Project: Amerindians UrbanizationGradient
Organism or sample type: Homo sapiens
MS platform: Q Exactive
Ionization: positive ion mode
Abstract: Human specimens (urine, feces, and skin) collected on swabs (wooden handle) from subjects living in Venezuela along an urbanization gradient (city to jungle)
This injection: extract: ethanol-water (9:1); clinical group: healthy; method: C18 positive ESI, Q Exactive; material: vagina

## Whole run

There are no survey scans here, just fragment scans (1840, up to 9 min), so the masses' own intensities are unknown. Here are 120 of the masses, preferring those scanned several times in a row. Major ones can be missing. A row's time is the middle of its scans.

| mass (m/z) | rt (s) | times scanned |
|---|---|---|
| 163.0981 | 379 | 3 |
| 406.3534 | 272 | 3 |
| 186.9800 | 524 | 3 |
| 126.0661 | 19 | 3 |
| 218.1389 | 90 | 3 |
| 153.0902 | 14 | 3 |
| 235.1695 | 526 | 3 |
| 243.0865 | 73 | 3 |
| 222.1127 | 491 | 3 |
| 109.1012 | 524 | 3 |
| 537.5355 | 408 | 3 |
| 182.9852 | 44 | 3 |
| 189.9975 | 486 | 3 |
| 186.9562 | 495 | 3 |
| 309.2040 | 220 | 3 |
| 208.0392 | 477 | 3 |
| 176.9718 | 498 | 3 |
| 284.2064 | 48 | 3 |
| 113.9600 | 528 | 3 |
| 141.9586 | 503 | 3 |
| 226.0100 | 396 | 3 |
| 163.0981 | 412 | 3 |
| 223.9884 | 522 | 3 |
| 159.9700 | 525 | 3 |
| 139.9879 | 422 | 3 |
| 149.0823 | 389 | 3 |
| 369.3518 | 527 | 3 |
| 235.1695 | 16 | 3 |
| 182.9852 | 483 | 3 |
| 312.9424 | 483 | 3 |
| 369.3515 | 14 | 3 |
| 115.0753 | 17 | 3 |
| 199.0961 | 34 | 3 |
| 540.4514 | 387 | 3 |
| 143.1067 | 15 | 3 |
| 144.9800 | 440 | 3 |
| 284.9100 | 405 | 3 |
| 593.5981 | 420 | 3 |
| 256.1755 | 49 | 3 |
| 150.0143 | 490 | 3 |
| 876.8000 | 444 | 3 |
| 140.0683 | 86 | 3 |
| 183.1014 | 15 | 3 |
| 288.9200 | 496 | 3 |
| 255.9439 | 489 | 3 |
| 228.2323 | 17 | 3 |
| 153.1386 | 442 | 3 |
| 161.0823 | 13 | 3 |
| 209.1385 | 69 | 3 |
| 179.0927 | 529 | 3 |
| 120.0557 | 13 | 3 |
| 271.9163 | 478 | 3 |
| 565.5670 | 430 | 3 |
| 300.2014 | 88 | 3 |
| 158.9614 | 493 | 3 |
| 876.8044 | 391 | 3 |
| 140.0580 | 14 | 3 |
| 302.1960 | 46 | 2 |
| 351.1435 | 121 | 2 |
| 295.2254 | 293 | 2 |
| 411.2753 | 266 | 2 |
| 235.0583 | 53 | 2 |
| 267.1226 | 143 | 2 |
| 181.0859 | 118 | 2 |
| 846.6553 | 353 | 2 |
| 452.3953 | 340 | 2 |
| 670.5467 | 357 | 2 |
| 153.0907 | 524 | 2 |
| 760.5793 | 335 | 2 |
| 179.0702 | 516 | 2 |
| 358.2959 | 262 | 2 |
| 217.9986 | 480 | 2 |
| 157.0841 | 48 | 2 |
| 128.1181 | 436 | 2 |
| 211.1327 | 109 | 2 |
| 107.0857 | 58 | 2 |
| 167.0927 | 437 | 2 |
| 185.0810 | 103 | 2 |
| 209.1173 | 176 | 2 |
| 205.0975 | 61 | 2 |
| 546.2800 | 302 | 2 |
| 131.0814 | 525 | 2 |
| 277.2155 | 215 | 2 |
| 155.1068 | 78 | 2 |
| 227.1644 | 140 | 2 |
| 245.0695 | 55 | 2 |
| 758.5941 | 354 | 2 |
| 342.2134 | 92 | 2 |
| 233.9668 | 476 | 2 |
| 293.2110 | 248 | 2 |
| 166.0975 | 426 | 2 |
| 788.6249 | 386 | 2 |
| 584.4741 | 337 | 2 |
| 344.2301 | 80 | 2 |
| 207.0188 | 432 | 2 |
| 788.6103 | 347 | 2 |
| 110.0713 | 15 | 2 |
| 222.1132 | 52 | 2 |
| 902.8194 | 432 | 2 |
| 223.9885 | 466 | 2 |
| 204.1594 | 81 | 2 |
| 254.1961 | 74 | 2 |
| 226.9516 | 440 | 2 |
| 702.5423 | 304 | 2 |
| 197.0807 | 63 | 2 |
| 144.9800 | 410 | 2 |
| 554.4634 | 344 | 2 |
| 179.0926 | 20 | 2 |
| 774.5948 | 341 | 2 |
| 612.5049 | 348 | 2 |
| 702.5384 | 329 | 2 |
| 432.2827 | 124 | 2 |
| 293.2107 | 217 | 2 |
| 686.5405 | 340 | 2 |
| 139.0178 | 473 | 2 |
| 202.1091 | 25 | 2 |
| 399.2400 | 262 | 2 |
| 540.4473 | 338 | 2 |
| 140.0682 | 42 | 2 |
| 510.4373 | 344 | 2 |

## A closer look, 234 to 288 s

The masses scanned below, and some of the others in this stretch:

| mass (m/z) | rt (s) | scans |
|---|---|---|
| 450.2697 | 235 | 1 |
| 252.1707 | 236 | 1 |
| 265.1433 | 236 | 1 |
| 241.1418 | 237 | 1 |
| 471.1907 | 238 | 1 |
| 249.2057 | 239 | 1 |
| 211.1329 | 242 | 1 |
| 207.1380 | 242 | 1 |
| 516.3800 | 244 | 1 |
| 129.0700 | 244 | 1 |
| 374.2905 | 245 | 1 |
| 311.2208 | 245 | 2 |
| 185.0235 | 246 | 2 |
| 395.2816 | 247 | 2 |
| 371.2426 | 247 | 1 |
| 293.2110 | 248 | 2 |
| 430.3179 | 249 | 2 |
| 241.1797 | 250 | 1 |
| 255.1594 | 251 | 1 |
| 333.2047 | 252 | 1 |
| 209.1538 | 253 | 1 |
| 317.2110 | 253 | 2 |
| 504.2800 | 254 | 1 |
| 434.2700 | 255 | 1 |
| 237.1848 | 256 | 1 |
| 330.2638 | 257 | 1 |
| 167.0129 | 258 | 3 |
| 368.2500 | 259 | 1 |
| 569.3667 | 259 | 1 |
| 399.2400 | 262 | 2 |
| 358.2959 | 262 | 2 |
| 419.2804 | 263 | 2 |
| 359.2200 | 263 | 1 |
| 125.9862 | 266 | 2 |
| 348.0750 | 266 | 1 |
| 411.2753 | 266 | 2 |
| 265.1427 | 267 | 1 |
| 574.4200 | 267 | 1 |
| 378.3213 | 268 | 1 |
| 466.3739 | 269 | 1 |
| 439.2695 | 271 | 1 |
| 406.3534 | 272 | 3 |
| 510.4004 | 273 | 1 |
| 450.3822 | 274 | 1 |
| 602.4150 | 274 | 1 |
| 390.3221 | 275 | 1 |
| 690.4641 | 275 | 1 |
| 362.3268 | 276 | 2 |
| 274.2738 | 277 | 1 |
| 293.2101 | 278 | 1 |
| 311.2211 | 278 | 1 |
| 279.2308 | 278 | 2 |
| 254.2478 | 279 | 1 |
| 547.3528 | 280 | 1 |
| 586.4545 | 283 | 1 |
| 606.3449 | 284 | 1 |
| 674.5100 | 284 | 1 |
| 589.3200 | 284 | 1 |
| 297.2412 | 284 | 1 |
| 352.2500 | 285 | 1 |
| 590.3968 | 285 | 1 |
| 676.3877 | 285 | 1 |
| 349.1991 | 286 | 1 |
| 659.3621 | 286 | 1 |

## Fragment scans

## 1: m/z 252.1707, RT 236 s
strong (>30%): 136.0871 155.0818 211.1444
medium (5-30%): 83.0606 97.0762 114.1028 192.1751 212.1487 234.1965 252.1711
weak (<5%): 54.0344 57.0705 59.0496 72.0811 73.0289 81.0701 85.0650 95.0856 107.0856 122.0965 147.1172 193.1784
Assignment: Formula candidates: C13H22N3O2+ 0.52. Assuming C13H22N3O2+: assigned ions: 211.1444 C11H19N2O2+, 155.0818 C7H11N2O2+, 136.0871 C7H10N3+.

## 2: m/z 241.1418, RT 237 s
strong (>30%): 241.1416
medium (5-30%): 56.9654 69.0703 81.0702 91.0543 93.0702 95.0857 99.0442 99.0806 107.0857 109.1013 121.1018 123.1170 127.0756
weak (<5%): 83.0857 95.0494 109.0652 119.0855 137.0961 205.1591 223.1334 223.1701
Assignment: Formula candidates: C11H22NaO4+ 0.10. Fragments with one fitting formula: 127.0756 C7H11O2+, 107.0857 C8H11+, 99.0806 C6H11O+, 95.0857 C7H11+, 91.0543 C7H7+. Often a marker: 91.0543 (benzyl or tropylium); isomers are possible.

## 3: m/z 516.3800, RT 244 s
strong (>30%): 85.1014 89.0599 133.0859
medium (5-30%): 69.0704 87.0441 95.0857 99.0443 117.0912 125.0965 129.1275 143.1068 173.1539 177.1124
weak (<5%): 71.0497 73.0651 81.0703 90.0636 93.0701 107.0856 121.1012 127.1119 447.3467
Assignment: Fragments with one fitting formula: 117.0912 C6H13O2+, 99.0443 C5H7O2+, 89.0599 C4H9O2+, 85.1014 C6H13+, 69.0704 C5H9+. Often a marker: 89.0599 (polyethylene glycol unit); isomers are possible.

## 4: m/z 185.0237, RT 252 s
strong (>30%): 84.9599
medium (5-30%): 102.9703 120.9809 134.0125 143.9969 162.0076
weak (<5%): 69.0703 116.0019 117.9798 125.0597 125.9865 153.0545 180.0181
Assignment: Probably not a sample metabolite as such: calcium adduct ion, CaC5H9N2O3+.

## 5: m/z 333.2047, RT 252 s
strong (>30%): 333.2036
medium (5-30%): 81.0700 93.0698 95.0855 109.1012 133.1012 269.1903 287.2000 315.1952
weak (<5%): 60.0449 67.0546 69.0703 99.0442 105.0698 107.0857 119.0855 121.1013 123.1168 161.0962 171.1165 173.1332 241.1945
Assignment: Precursor loses H2O to 315.1952, CH2O2 to 287.2000, CH2O2 + H2O to 269.1903. Fragments with one fitting formula: 133.1012 C10H13+, 109.1012 C8H13+, 95.0855 C7H11+, 93.0698 C7H9+, 81.0700 C6H9+.

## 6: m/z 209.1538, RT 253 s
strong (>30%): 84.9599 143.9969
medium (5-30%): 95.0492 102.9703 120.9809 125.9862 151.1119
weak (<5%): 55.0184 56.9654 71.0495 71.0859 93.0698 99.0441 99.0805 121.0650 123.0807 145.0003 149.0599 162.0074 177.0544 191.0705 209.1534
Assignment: Composition C13H21O2+; not identified further. A better scan would help confirm this. Some main peaks are unassigned, so the spectrum may be mixed.

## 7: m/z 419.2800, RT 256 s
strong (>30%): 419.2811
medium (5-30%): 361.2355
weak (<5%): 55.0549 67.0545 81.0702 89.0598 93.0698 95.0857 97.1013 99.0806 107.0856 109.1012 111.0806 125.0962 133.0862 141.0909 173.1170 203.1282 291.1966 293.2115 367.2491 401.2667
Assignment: Fragment formulas: 293.2115 C18H29O3+, 125.0962 C8H13O+, 95.0857 C7H11+, 93.0698 C7H9+. Tentative composition C25H39O5+.

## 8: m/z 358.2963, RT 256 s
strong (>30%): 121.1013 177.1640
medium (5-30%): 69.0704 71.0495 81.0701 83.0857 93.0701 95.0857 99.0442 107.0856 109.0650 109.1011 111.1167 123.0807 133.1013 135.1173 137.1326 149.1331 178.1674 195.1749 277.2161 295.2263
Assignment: Assigned product ions: 177.1640 C13H21+, 121.1013 C9H13+, 95.0857 C7H11+. Likely formula C20H36O4 ([M+NH4]+, ion C20H40NO4+).

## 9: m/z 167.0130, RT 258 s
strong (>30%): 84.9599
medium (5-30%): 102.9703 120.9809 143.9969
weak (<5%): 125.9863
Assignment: Reads as inorganic or metal-containing ion.

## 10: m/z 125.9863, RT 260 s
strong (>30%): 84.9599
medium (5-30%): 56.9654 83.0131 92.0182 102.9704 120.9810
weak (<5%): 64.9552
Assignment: Probably not a sample metabolite as such: calcium adduct ion, CaC3H4NO2+.

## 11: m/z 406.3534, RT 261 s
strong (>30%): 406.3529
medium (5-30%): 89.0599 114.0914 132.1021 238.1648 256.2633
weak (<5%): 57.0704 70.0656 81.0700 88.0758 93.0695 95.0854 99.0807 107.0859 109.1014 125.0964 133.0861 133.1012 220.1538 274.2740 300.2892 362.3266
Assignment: Peaks explained: 256.2633 C16H34NO+, 132.1021 C6H14NO2+. Tentative composition C22H48NO5+.
Candidates for C22H47NO5 [M+H]+, with the chance of each: CCCCCCCCCCCCOCCOCCOCCOCCOCCN, p=0.07 | CCCCCCCCCCCCN(CCOCCO)CCOCCOCCO, p=0.06 | CCCCCCCCCCCCN(CCO)CCOCCOCCOCCO, p=0.04 | none of these, p=0.83

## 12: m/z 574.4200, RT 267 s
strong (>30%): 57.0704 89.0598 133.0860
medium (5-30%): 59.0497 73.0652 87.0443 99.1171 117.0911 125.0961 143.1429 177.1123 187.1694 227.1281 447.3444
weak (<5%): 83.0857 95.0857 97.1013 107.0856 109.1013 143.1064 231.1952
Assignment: Fragment formulas: 187.1694 C11H23O2+, 177.1123 C8H17O4+, 133.0860 C6H13O3+, 117.0911 C6H13O2+, 89.0598 C4H9O2+, 57.0704 C4H9+. [M+NH4]+ of C27H56O11; best candidate, uncertain: CCCCCCCOCCOCCOCCOCCOCCOCCOCCOCCOCCOCCO. Likely class: Organooxygen compounds.
Candidates for C27H56O11 [M+NH4]+, with the chance of each: CCCCCCCOCCOCCOCCOCCOCCOCCOCCOCCOCCOCCO, p=0.62 | none of these, p=0.38

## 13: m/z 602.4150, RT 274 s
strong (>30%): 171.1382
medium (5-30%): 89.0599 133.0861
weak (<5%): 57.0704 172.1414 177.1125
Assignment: Formula candidates: C30H62NNaO7P+ 0.29. Fragments with one fitting formula: 89.0599 C4H9O2+. Often a marker: 89.0599 (polyethylene glycol unit); isomers are possible.

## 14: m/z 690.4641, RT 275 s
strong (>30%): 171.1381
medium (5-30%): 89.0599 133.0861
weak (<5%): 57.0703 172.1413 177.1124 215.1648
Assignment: [M+NH4]+ of C32H64O14, probably CCCCCCCC(=O)OCCOCCOCCOCCOCCOCCOCCOCCOCCOCCOCCOCCO. Likely class: Fatty Acyls.
Candidates for C32H64O14 [M+NH4]+, with the chance of each: CCCCCCCC(=O)OCCOCCOCCOCCOCCOCCOCCOCCOCCOCCOCCOCCO, p=0.76 | none of these, p=0.24

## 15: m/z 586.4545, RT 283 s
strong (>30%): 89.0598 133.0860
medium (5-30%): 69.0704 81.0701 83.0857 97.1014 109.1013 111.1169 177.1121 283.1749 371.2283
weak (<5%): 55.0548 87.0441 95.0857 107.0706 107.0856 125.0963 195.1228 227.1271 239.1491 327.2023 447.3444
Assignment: Fragments: 371.2283 C16H35O9+, 283.1749 C12H27O7+, 177.1121 C8H17O4+, 133.0860 C6H13O3+, 97.1014 C7H13+, 89.0598 C4H9O2+. Likely formula C29H60O10 ([M+NH4]+, ion C29H64NO10+).

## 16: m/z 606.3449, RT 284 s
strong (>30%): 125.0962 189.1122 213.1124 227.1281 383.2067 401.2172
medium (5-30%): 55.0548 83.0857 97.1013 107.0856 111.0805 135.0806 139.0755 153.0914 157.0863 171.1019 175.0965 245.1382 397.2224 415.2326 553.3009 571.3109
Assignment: Assigned product ions: 227.1281 C12H19O4+, 189.1122 C9H17O4+, 125.0962 C8H13O+. Tentative composition C29H52NO12+.

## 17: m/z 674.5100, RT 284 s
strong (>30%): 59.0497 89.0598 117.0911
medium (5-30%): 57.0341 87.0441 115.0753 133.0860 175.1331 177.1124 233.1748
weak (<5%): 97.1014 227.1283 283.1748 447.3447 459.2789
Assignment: [M+NH4]+ of C33H68O12, probably PPG (11), CC(O)COC(C)COC(C)COC(C)COC(C)COC(C)COC(C)COC(C)COC(C)COC(C)COC(C)CO. Likely class: Organooxygen compounds.
Candidates for C33H68O12 [M+NH4]+, with the chance of each: PPG (11), CC(O)COC(C)COC(C)COC(C)COC(C)COC(C)COC(C)COC(C)COC(C)COC(C)COC(C)CO, p=0.90 | none of these, p=0.10

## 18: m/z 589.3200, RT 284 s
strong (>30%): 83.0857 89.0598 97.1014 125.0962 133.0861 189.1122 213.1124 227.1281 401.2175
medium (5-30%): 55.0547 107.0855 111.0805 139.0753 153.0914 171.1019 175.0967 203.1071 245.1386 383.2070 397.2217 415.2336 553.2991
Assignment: Assigned ions: 227.1281 C12H19O4+, 189.1122 C9H17O4+, 125.0962 C8H13O+, 89.0598 C4H9O2+. Tentative composition C29H49O12+.

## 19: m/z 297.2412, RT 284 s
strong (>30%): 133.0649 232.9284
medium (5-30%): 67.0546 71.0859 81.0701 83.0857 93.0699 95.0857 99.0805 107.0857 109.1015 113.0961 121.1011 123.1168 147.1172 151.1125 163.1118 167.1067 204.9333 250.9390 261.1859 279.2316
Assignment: Tentative composition C18H33O3+.

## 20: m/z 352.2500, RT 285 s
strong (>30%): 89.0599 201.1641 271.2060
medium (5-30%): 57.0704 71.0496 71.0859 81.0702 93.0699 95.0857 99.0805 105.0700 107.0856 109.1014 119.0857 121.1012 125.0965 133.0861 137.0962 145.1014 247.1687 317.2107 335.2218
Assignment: Fragments: 271.2060 C19H27O+, 201.1641 C15H21+, 109.1014 C8H13+. Tentative composition C20H34NO4+.

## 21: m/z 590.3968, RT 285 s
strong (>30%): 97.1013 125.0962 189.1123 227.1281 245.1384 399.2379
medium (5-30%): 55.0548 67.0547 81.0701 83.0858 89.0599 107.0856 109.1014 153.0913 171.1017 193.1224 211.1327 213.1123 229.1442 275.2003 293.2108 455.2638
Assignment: Fragments with one fitting formula: 109.1014 C8H13+, 97.1013 C7H13+, 89.0599 C4H9O2+, 83.0858 C6H11+, 67.0547 C5H7+. Often a marker: 89.0599 (polyethylene glycol unit); isomers are possible.

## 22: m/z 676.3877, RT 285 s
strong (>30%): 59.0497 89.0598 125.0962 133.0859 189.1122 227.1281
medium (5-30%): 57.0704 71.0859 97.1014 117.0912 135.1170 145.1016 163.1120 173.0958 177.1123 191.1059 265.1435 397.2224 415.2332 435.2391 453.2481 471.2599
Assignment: Likely formula C33H54O13 ([M+NH4]+, ion C33H58NO13+). A better scan would help confirm this.

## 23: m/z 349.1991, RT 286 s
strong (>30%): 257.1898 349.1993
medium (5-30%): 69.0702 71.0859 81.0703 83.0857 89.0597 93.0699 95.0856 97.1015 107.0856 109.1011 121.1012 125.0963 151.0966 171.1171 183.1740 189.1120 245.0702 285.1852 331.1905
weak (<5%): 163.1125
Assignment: Tentative composition C20H29O5+. A better scan would help confirm this.

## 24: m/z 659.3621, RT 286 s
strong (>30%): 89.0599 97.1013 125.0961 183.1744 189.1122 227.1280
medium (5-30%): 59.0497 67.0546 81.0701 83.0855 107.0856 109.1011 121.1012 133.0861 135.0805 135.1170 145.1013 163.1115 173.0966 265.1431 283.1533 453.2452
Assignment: Elutes with scan 22, and the two masses fit one molecule, C33H54O13, as [M+NH4]+ there and [M+H]+ here. Going by this scan only: Formula candidates: C37H55O8S+ 0.48; C33H55O13+ 0.17. Fragments with one fitting formula: 145.1013 C11H13+, 135.1170 C10H15+, 97.1013 C7H13+, 89.0599 C4H9O2+, 59.0497 C3H7O+. Often a marker: 89.0599 (polyethylene glycol unit); isomers are possible.

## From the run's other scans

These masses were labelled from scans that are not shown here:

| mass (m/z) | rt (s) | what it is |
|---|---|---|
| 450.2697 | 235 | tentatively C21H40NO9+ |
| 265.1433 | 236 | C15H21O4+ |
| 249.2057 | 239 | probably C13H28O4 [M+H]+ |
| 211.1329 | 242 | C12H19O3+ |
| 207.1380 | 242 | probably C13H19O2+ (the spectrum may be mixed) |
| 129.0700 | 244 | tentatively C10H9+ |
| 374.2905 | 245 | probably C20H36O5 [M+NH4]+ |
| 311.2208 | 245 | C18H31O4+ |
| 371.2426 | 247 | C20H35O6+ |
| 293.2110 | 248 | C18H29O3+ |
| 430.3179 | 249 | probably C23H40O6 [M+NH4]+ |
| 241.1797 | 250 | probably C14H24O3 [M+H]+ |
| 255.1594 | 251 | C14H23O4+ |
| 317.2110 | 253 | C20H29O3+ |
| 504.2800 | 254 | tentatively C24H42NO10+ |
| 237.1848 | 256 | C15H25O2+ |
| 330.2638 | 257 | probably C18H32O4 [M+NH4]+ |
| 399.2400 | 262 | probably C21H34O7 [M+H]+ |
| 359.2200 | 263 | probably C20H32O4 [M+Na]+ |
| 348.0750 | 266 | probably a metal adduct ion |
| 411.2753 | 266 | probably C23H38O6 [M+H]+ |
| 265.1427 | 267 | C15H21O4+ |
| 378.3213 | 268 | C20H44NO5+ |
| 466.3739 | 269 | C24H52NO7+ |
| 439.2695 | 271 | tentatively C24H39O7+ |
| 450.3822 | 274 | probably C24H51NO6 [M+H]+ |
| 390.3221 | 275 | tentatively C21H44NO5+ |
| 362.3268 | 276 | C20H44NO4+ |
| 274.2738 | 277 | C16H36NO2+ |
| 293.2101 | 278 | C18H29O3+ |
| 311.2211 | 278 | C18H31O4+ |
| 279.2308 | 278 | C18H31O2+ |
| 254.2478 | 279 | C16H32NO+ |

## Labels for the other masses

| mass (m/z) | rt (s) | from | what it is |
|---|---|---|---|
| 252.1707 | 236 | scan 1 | no label |
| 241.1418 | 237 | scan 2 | no label |
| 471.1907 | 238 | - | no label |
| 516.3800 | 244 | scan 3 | no label |
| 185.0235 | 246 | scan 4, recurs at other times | probably a calcium adduct ion (perhaps background, or a peak's tail) |
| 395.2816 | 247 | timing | probably [M+H-H2O]+ of the molecule that gives 430.3179 (C23H40O6) |
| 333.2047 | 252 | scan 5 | no label |
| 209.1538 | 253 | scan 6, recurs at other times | probably C13H21O2+ (the spectrum may be mixed) (perhaps background, or a peak's tail) |
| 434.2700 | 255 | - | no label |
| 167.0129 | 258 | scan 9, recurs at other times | probably an inorganic or metal-containing ion (perhaps background, or a peak's tail) |
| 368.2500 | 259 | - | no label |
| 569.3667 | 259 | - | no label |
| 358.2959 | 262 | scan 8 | probably C20H36O4 [M+NH4]+ |
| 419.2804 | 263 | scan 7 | tentatively C25H39O5+ |
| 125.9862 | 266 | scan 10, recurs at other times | probably a calcium adduct ion (perhaps background, or a peak's tail) |
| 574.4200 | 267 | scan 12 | tentatively CCCCCCCOCCOCCOCCOCCOCCOCCOCCOCCOCCOCCO, C27H56O11 [M+NH4]+, usually a lab contaminant |
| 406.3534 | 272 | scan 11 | tentatively C22H48NO5+ |
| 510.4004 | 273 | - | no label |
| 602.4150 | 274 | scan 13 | no label |
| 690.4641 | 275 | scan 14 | likely CCCCCCCC(=O)OCCOCCOCCOCCOCCOCCOCCOCCOCCOCCOCCOCCO, C32H64O14 [M+NH4]+, usually a lab contaminant |
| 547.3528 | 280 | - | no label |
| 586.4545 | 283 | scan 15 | probably C29H60O10 [M+NH4]+ |
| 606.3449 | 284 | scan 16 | tentatively C29H52NO12+ |
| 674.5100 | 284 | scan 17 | likely PPG (11), C33H68O12 [M+NH4]+, usually a lab contaminant |
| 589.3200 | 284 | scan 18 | tentatively C29H49O12+ |
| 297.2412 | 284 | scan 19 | tentatively C18H33O3+ |
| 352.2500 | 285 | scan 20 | tentatively C20H34NO4+ |
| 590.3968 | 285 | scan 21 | no label |
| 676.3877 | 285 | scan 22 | probably C33H54O13 [M+NH4]+ |
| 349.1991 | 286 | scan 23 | tentatively C20H29O5+ |
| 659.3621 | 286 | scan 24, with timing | probably [M+H]+ of the molecule that gives 676.3877 (C33H54O13) |

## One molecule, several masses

- At 249 s, 2 masses probably come from one molecule, C23H40O6: 430.3179 [M+NH4]+ and 395.2816 [M+H-H2O]+.
- At 285 s, 2 masses probably come from one molecule, C33H54O13: 676.3877 [M+NH4]+ and 659.3621 [M+H]+.